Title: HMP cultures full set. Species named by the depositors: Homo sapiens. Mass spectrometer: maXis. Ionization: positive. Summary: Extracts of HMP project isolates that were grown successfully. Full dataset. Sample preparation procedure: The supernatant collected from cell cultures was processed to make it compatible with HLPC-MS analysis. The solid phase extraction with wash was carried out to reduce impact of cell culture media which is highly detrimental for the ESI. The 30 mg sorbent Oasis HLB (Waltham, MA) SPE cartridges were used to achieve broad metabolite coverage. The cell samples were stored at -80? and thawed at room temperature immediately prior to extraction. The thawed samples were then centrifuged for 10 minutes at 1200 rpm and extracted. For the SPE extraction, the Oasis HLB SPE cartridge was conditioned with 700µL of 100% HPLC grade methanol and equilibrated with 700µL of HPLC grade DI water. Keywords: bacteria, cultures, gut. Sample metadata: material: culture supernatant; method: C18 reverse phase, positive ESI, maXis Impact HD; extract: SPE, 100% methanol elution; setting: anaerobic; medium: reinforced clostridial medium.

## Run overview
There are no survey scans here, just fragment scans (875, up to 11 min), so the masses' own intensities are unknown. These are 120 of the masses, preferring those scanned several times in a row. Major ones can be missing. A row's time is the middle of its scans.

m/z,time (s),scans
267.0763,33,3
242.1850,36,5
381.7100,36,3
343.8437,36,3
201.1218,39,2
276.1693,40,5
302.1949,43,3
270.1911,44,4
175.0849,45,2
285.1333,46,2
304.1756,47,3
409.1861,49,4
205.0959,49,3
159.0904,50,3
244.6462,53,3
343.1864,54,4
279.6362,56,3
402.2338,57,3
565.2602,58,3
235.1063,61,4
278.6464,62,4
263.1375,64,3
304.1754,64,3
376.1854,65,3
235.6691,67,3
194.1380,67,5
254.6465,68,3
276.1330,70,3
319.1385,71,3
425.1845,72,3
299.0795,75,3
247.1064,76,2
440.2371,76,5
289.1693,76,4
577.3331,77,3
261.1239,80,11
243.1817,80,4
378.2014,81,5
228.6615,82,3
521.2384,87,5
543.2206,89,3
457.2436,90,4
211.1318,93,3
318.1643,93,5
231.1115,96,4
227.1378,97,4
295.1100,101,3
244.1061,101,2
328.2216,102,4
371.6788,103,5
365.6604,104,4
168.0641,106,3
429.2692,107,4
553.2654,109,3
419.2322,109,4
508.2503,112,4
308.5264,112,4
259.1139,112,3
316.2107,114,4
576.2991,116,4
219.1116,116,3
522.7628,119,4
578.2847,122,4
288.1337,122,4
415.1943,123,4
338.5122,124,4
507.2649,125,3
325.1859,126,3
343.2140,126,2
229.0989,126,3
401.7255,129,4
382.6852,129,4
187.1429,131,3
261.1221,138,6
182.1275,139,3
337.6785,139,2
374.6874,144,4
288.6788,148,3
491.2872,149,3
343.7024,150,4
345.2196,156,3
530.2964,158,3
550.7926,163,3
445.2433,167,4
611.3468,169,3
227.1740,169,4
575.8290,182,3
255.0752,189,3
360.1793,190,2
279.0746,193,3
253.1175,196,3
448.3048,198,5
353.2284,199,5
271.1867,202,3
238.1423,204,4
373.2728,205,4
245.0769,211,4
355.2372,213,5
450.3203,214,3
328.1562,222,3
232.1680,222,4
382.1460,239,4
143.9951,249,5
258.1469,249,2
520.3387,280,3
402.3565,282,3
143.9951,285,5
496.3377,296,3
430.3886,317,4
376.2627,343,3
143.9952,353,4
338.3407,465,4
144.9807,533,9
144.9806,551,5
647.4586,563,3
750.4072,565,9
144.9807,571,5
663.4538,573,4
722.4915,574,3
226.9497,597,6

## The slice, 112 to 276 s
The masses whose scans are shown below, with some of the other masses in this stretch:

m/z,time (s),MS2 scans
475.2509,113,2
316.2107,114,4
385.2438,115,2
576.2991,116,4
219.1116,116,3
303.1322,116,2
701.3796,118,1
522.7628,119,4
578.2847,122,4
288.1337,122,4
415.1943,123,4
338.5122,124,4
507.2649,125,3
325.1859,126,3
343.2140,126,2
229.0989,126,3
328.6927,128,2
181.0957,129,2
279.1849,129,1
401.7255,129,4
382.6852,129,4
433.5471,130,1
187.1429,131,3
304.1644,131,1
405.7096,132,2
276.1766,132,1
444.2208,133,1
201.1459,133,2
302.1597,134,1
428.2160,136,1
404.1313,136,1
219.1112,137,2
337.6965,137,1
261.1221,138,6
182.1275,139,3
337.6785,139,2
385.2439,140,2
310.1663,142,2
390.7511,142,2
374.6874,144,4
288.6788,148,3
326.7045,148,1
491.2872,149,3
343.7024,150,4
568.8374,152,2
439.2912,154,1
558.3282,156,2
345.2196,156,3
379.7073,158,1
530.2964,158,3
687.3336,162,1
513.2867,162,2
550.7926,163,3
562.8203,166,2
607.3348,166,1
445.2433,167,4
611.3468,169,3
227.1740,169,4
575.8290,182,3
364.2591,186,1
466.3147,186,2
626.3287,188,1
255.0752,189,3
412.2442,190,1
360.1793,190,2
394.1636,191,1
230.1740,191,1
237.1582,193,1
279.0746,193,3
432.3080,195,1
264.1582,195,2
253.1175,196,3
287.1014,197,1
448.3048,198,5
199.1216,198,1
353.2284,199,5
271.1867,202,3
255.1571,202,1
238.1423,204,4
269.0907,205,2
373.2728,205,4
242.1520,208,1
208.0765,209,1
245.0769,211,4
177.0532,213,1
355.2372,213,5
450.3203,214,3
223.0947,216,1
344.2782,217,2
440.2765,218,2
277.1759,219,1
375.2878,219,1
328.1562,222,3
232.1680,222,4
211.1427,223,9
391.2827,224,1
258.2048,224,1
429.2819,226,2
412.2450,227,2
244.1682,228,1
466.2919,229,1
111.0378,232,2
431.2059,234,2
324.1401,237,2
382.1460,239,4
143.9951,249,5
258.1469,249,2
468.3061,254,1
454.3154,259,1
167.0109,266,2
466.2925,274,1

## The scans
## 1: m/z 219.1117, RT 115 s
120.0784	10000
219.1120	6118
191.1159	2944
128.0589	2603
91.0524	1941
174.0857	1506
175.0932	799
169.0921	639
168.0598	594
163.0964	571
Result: Composition C12H15N2O2+; not identified further. This scan alone may not settle the call. Some main peaks are unassigned, so the spectrum may be mixed.

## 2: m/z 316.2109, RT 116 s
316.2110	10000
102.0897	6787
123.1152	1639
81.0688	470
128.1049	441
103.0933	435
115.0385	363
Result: Composition C16H30NO5+; not identified further. This scan alone may not settle the call.

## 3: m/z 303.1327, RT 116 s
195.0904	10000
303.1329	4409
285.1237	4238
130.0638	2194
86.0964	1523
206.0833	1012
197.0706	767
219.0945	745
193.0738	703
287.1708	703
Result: Ion formula probably C16H19N2O4+. Confidence 0.56.
Peak formulas, by exact mass: 303.1329 precursor; 285.1237 C16H17N2O3+ (loss of H2O); 206.0833 C14H10N2+•; 197.0706 C12H9N2O+ (loss of C4H10O3); 195.0904 C13H11N2+ (loss of C3H8O4); 130.0638 C9H8N+ (loss of C7H11NO4); 86.0964 C5H12N+
Chance of each structure for C16H18N2O4 [M+H]+: Aspergillspin B, OCC(O)C(O)CC(O)c1nccc2c1[nH]c1ccccc12 (0.33); something else (0.67)

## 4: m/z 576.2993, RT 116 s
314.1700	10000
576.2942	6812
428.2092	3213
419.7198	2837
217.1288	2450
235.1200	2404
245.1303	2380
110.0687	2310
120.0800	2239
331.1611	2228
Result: No annotation.

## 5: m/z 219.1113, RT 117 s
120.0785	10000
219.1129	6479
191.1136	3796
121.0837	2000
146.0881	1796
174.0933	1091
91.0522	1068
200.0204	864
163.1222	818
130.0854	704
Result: Composition C12H15N2O2+; not identified further. This scan alone may not settle the call. Some main peaks are unassigned, so the spectrum may be mixed.

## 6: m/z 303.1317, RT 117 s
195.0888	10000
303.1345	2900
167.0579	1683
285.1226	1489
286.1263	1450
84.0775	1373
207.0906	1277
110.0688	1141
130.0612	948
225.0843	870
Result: Ion formula probably C14H20N2NaO4+. This spectrum alone may not be enough to confirm it. Confidence 0.56.
Peak formulas, by exact mass: 286.1263 C14H19N2NaO3+•; 225.0843 C8H14N2NaO4+ (loss of C6H6); 207.0906 C14H11N2+; 195.0888 C11H12N2Na+ (loss of C3H8O4); 167.0579 C9H8N2Na+ (loss of C5H12O4); 130.0612 C7H9NNa+ (loss of C7H11NO4)

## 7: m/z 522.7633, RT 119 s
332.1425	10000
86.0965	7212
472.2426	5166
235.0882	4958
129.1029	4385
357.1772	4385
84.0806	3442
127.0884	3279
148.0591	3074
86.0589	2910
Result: Low-mass fragments fit 129.1029 C6H13N2O+, 86.0965 C5H12N+, 86.0589 C4H8NO+, 84.0806 C5H10N+. Often a marker: 86.0965 (leucine or isoleucine immonium), 84.0806 (lysine or pipecolate immonium); isomers are possible.

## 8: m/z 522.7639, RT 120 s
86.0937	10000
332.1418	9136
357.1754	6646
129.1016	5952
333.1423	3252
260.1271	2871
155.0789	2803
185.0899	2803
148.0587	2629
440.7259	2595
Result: No confident match or formula.

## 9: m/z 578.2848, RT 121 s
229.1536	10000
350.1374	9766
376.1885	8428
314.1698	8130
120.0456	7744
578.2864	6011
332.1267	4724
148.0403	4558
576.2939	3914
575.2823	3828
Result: C24H44N5O9S+; most likely C24H43N5O9S as [M+H]+. No structure assigned. Confidence 0.84.
Peak formulas, by exact mass: 578.2864 precursor; 376.1885 C16H30N3O5S+; 350.1374 C13H24N3O6S+; 332.1267 C13H22N3O5S+; 229.1536 C11H21N2O3+
Chance of each structure for C24H43N5O9S [M+H]+: CC(C)CC(NC(=O)C1CCCN1C(=O)C(CCS(C)=O)NC(=O)C(NC(=O)C(N)C(C)O)C(C)O)C(=O)O (in silico) (0.07); CCC(C)C(NC(=O)C1CCCN1C(=O)C(CCS(C)=O)NC(=O)C(NC(=O)C(N)C(C)O)C(C)O)C(=O)O (in silico) (0.03); something else (0.90)

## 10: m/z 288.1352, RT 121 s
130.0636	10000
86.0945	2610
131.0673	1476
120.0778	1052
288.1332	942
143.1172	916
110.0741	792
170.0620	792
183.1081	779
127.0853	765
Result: Ion formula probably C15H18N3O3+. This scan alone may not settle the call. Confidence 0.77.
Peak formulas, by exact mass: 288.1332 precursor; 130.0636 C9H8N+ (loss of C6H10N2O3); 127.0853 C6H11N2O+ (loss of C9H7NO2)

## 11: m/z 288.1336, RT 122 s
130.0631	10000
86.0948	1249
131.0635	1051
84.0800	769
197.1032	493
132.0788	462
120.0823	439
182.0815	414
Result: Ion formula probably C15H18N3O3+. Confidence 0.55.
Peak formulas, by exact mass: 182.0815 C9H12NO3+ (loss of C6H6N2); 84.0800 C5H10N+

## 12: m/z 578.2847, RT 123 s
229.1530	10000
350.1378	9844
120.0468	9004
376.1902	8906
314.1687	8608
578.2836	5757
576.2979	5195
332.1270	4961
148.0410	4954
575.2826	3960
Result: C24H44N5O9S+; most likely C24H43N5O9S as [M+H]+. No structure assigned. Confidence 0.84.
Peak formulas, by exact mass: 578.2836 precursor; 350.1378 C13H24N3O6S+; 332.1270 C13H22N3O5S+; 229.1530 C11H21N2O3+; 120.0468 C4H10NOS+
Chance of each structure for C24H43N5O9S [M+H]+: CC(C)CC(NC(=O)C1CCCN1C(=O)C(CCS(C)=O)NC(=O)C(NC(=O)C(N)C(C)O)C(C)O)C(=O)O (in silico) (0.07); CCC(C)C(NC(=O)C1CCCN1C(=O)C(CCS(C)=O)NC(=O)C(NC(=O)C(N)C(C)O)C(C)O)C(=O)O (in silico) (0.03); something else (0.90)

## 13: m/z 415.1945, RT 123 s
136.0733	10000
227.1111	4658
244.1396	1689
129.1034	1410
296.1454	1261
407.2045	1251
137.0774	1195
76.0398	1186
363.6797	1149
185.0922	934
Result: Ion formula probably C21H27N4O5+. This scan alone may not settle the call. Confidence 0.52.
Peak formulas, by exact mass: 296.1454 C13H20N4O4+•; 185.0922 C8H13N2O3+; 76.0398 C2H6NO2+

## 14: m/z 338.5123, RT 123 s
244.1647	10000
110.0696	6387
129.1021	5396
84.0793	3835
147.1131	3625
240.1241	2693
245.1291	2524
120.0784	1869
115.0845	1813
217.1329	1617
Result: Low-mass fragments fit 84.0793 C5H10N+. Often a marker: 84.0793 (lysine or pipecolate immonium); isomers are possible.

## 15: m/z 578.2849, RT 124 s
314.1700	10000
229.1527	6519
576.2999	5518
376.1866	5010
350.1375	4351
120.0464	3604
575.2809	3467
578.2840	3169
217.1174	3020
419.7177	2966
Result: C24H44N5O9S+; most likely C24H43N5O9S as [M+H]+. No structure assigned. Confidence 0.83.
Peak formulas, by exact mass: 578.2840 precursor; 350.1375 C13H24N3O6S+; 217.1174 C9H17N2O4+
Chance of each structure for C24H43N5O9S [M+H]+: CC(C)CC(NC(=O)C1CCCN1C(=O)C(CCS(C)=O)NC(=O)C(NC(=O)C(N)C(C)O)C(C)O)C(=O)O (in silico) (0.07); CCC(C)C(NC(=O)C1CCCN1C(=O)C(CCS(C)=O)NC(=O)C(NC(=O)C(N)C(C)O)C(C)O)C(=O)O (in silico) (0.03); something else (0.90)

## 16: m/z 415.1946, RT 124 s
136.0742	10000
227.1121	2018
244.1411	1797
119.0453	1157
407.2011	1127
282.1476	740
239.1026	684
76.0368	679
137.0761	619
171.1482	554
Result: Ion formula probably C21H27N4O5+. This scan alone may not settle the call. Confidence 0.52.
Peak formulas, by exact mass: 282.1476 C18H20NO2+ (loss of C3H7N3O3); 239.1026 C11H15N2O4+ (loss of C10H12N2O); 227.1121 C9H15N4O3+ (loss of C12H12O2); 171.1482 C9H19N2O+; 119.0453 C3H7N2O3+

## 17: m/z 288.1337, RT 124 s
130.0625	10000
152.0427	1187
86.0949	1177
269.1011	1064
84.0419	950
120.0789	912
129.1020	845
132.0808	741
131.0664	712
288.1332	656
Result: Ion formula probably C15H18N3O3+. This scan alone may not settle the call. Confidence 0.79.
Peak formulas, by exact mass: 288.1332 precursor; 132.0808 C9H10N+ (loss of C6H8N2O3); 129.1020 C6H13N2O+ (loss of C9H5NO2)

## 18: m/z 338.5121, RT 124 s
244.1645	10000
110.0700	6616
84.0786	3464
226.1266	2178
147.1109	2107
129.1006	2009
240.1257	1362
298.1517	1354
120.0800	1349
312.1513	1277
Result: Unknown.

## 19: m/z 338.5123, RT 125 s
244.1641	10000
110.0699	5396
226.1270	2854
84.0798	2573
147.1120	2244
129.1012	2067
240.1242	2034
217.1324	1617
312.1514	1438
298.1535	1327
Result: Low-mass fragments fit 84.0798 C5H10N+. Often a marker: 84.0798 (lysine or pipecolate immonium); isomers are possible.

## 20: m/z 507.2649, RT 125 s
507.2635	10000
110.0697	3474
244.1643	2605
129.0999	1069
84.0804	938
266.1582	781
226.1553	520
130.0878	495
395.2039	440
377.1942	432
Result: Low-mass fragments fit 84.0804 C5H10N+. Often a marker: 84.0804 (lysine or pipecolate immonium); isomers are possible.

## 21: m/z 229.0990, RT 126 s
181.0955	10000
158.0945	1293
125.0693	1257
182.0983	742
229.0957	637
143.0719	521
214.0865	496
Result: Tentatively cyclo(methionylpropyl), CSCCC1NC(=O)C2CCCN2C1=O or a related isomer (C10H16N2O2S, [M+H]+). Confidence 0.64. Likely class: Carboxylic acids and derivatives.
Peak formulas, by exact mass: 181.0955 C9H13N2O2+ (loss of CH4S); 125.0693 C6H9N2O+ (loss of C4H8OS)

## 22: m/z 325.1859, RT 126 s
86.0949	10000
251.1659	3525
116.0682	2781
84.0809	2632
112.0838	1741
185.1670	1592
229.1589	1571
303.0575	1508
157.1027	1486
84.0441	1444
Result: Low-mass fragments fit 86.0949 C5H12N+, 84.0809 C5H10N+, 84.0441 C4H6NO+. Often a marker: 86.0949 (leucine or isoleucine immonium), 84.0809 (lysine or pipecolate immonium); isomers are possible.

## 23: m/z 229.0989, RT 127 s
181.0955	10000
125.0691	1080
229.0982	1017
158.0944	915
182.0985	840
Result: Tentatively cyclo(methionylpropyl), CSCCC1NC(=O)C2CCCN2C1=O or a related isomer (C10H16N2O2S, [M+H]+). Confidence 0.64. Likely class: Carboxylic acids and derivatives.
Peak formulas, by exact mass: 229.0982 precursor; 181.0955 C9H13N2O2+ (loss of CH4S)

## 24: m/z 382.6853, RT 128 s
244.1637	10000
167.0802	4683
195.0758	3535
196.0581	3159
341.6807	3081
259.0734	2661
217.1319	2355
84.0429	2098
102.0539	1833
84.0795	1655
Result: Low-mass fragments fit 102.0539 C4H8NO2+, 84.0795 C5H10N+. Often a marker: 84.0795 (lysine or pipecolate immonium); isomers are possible.

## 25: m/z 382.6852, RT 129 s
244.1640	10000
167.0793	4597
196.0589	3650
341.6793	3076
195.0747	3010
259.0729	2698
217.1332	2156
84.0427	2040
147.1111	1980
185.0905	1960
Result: Not annotated.

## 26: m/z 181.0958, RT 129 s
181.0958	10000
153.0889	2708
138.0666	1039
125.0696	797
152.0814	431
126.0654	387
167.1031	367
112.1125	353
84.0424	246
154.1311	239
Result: Ion formula probably C9H13N2O2+. This scan alone may not settle the call.

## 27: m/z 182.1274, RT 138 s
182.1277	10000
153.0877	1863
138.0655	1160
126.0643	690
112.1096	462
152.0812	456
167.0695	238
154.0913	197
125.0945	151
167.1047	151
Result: Composition C9H16N3O+; not identified further. This scan alone may not settle the call.

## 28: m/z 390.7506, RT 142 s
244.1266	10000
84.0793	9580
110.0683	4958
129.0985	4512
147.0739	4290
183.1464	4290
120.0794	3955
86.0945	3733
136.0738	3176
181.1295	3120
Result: Low-mass fragments fit 84.0793 C5H10N+. Often a marker: 84.0793 (lysine or pipecolate immonium); isomers are possible.

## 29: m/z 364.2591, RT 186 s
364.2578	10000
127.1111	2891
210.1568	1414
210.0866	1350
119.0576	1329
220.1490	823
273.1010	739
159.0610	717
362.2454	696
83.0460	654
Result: Unassigned.

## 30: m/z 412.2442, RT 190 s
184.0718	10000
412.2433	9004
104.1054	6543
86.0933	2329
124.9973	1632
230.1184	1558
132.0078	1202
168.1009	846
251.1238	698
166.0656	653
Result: Lipid: LPC 10:0 (C18H38NO7P, [M+H]+).
Peak formulas, by exact mass: 412.2433 precursor; 184.0718 C5H15NO4P+; 168.1009 C9H14NO2+; 166.0656 C12H8N+

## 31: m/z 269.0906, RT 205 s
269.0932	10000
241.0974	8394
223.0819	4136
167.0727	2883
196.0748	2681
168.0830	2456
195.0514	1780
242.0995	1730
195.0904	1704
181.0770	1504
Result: Ion formula probably C15H13N2O3+. Confidence 0.56.
Peak formulas, by exact mass: 269.0932 precursor; 241.0974 C14H13N2O2+ (loss of CO); 196.0748 C13H10NO+ (loss of C2H3NO2); 195.0904 C13H11N2+ (loss of C2H2O3); 167.0727 C12H9N+•

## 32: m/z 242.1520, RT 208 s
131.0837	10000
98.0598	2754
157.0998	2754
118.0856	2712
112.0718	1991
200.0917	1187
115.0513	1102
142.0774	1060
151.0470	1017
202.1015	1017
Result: Ion formula probably C16H20NO+. This scan alone may not settle the call. Some main peaks are unassigned, so the spectrum may be mixed.

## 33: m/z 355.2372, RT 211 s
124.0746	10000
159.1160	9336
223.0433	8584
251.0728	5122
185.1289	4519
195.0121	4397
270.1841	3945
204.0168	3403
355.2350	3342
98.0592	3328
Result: Ion formula probably C22H31N2O2+. Some main peaks are unassigned, so the spectrum may be mixed.

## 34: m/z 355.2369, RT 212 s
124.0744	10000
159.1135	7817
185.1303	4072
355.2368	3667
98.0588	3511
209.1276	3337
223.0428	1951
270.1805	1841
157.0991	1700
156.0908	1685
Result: C22H31N2O2+; most likely C22H30N2O2 as [M+H]+. No structure assigned. This scan alone may not settle the call. Confidence 0.74.
Peak formulas, by exact mass: 355.2368 precursor; 209.1276 C11H17N2O2+ (loss of C11H14); 159.1135 C7H15N2O2+ (loss of C15H16); 124.0744 C7H10NO+; 98.0588 C5H8NO+

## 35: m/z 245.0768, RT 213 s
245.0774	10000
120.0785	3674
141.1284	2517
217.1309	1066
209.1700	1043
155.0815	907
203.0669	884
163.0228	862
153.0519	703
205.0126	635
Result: Ion formula probably C12H14NaO4+. This scan alone may not settle the call.

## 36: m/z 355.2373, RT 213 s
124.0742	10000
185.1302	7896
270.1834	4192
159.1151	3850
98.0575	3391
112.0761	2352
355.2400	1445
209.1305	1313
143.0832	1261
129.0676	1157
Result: C22H31N2O2+; most likely C22H30N2O2 as [M+H]+. No structure assigned. This scan alone may not settle the call. Confidence 0.74.
Peak formulas, by exact mass: 355.2400 precursor; 270.1834 C18H24NO+ (loss of C4H7NO); 209.1305 C16H17+ (loss of C6H14N2O2); 159.1151 C12H15+ (loss of C10H16N2O2); 124.0742 C7H10NO+; 112.0761 C6H10NO+

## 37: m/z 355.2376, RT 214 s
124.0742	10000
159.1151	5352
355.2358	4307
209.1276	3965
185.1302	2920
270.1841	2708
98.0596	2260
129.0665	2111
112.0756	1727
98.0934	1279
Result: C22H31N2O2+; most likely C22H30N2O2 as [M+H]+. No structure assigned. This scan alone may not settle the call. Confidence 0.73.
Peak formulas, by exact mass: 355.2358 precursor; 270.1841 C18H24NO+ (loss of C4H7NO); 209.1276 C11H17N2O2+ (loss of C11H14); 159.1151 C12H15+ (loss of C10H16N2O2); 129.0665 C5H9N2O2+; 124.0742 C7H10NO+; 112.0756 C6H10NO+; 98.0596 C5H8NO+

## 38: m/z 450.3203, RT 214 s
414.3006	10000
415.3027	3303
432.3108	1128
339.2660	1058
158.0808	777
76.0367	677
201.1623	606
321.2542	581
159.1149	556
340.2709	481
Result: C26H44NO5+; most likely C26H43NO5 as [M+H]+. No structure assigned. Confidence 0.77. Likely class: Steroids and steroid derivatives. This scan alone may not settle the call.
Peak formulas, by exact mass: 432.3108 C26H42NO4+ (loss of H2O); 414.3006 C26H40NO3+ (loss of 2 H2O); 339.2660 C24H35O+; 201.1623 C15H21+; 158.0808 C7H12NO3+

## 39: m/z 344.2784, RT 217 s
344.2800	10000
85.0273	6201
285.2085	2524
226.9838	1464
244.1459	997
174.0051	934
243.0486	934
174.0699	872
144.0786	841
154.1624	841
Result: Ion formula probably C19H38NO4+.

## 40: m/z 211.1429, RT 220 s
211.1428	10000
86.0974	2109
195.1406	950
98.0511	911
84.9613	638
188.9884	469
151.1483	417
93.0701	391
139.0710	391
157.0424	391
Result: Composition C11H19N2O2+; not identified further. This scan alone may not settle the call.

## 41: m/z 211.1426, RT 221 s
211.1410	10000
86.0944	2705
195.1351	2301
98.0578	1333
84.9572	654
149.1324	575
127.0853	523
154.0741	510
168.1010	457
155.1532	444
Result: Low-mass fragments fit 155.1532 C9H19N2+.

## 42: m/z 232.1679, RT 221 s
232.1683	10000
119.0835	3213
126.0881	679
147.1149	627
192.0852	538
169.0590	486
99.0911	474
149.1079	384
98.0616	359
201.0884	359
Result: Composition C15H22NO+; not identified further. This scan alone may not settle the call.

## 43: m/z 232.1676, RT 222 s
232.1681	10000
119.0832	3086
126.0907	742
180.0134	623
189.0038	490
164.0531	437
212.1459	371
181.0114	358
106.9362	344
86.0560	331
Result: Composition C15H22NO+; not identified further. This scan alone may not settle the call.

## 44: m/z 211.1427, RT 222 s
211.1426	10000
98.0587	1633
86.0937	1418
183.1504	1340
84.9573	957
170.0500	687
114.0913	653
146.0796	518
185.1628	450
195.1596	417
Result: Composition C11H19N2O2+; not identified further. This scan alone may not settle the call.

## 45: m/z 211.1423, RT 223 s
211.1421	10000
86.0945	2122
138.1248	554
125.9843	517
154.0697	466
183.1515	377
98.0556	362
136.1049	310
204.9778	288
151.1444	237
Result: Composition C11H19N2O2+; not identified further. This scan alone may not settle the call.

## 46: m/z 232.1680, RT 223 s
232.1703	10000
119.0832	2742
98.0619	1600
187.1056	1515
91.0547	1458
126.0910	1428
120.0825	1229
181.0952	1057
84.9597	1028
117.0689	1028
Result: Composition C15H22NO+; not identified further. This scan alone may not settle the call.

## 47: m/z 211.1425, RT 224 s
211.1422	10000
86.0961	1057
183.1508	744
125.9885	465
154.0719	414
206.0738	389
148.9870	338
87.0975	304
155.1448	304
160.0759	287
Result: Composition C11H19N2O2+; not identified further. This scan alone may not settle the call.

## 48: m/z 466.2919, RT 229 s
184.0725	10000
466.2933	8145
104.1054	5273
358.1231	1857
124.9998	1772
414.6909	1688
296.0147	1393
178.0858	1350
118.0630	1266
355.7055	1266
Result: [M+H]+ of LPC 14:1, C22H44NO7P (rule-based lipid annotation).
Peak formulas, by exact mass: 466.2933 precursor; 184.0725 C5H15NO4P+; 178.0858 C10H12NO2+; 124.9998 C2H6O4P+

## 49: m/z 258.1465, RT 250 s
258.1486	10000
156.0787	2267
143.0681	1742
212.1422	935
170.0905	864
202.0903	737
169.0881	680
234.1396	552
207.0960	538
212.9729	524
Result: Composition C16H20NO2+; not identified further. This scan alone may not settle the call.

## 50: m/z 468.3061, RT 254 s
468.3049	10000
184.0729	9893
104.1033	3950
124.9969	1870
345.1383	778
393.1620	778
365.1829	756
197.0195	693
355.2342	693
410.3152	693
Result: Composition C22H47NO7P+; not identified further. Confidence 0.97. Likely class: Glycerophospholipids.
Peak formulas, by exact mass: 468.3049 precursor; 197.0195 C5H10O6P+; 184.0729 C5H15NO4P+

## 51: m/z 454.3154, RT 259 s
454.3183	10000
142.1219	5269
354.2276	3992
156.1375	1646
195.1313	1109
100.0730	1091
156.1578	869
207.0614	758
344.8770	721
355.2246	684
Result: Not annotated.

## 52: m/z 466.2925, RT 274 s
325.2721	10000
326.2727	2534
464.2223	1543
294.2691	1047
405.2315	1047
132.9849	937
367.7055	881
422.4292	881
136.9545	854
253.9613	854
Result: [M+H]+ of LPE 17:1, C22H44NO7P (rule-based lipid annotation). The chain is known only by its carbons and double bonds.
Peak formulas, by exact mass: 325.2721 C20H37O3+ (loss of C2H8NO4P)

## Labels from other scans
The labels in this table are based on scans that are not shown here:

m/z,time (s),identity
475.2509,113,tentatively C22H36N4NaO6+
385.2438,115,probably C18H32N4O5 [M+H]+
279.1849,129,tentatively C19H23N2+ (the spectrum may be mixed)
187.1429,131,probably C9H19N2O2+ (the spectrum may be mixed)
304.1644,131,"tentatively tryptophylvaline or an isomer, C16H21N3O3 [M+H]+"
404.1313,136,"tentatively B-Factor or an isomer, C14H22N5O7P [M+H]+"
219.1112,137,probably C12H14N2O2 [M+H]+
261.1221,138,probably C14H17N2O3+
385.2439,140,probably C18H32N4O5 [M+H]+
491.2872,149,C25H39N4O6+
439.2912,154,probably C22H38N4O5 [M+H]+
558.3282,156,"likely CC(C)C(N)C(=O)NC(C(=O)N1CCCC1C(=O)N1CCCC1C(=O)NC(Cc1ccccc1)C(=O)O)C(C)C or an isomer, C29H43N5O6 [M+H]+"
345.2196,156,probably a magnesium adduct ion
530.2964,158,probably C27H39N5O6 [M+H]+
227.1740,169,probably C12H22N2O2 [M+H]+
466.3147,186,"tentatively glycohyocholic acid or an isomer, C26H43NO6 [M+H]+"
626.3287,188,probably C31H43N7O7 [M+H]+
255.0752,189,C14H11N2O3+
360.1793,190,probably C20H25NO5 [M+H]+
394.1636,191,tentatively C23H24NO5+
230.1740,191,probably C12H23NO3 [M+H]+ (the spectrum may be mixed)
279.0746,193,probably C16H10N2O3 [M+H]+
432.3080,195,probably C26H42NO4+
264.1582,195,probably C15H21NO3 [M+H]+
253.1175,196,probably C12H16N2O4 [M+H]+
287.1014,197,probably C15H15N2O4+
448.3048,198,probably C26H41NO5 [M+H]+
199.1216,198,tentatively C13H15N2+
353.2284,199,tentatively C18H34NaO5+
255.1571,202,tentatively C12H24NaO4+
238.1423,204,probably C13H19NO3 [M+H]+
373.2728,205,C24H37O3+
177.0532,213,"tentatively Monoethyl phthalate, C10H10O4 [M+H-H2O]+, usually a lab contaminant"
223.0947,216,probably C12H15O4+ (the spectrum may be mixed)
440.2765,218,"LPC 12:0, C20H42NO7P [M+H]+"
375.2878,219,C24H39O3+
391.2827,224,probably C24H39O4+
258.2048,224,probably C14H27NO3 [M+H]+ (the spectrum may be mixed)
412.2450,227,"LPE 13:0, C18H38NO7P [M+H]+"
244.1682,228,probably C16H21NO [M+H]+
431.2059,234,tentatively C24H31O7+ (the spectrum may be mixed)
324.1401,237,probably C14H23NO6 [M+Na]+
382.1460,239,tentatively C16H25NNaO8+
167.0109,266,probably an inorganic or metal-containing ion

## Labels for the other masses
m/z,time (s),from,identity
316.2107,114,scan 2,probably C16H30NO5+
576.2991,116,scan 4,unassigned
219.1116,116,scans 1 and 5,probably C12H15N2O2+ (the spectrum may be mixed)
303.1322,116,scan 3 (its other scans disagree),tentatively C16H19N2O4+
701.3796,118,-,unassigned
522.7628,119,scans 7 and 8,unassigned
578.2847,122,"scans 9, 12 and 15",probably C24H43N5O9S [M+H]+
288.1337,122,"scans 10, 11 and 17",tentatively C15H18N3O3+
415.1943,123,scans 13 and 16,tentatively C21H27N4O5+
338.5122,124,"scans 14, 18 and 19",unassigned
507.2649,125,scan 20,unassigned
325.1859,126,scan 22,unassigned
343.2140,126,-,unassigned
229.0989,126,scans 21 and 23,"tentatively cyclo(methionylpropyl) or an isomer, C10H16N2O2S [M+H]+"
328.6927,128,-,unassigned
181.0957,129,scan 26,tentatively C9H13N2O2+
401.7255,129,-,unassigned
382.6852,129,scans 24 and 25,unassigned
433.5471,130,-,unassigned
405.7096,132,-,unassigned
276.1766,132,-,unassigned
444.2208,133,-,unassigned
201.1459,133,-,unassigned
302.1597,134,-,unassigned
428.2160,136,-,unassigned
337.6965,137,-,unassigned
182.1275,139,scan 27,probably C9H16N3O+
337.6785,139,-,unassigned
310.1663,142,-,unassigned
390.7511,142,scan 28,unassigned
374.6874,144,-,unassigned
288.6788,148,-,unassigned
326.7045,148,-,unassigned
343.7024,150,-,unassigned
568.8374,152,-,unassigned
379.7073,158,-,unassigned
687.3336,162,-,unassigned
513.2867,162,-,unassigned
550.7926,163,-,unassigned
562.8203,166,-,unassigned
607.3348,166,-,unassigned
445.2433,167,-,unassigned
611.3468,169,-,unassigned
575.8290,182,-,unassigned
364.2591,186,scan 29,unassigned
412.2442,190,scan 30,"LPC 10:0, C18H38NO7P [M+H]+"
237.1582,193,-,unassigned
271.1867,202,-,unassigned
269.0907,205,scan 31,tentatively C15H13N2O3+
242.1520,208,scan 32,tentatively C16H20NO+ (the spectrum may be mixed)
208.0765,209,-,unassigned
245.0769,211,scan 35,tentatively C12H14NaO4+
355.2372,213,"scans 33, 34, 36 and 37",probably C22H30N2O2 [M+H]+
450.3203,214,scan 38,probably C26H43NO5 [M+H]+
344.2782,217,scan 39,tentatively C19H38NO4+
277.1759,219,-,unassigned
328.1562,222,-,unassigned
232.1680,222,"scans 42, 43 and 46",probably C15H22NO+
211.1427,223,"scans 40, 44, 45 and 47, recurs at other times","probably C11H19N2O2+ (perhaps background, or a peak's tail)"
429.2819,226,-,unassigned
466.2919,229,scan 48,"LPC 14:1, C22H44NO7P [M+H]+"
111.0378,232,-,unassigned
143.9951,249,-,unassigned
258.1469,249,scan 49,probably C16H20NO2+
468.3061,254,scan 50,C22H47NO7P+
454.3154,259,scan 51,unassigned
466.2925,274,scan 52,"LPE 17:1, C22H44NO7P [M+H]+"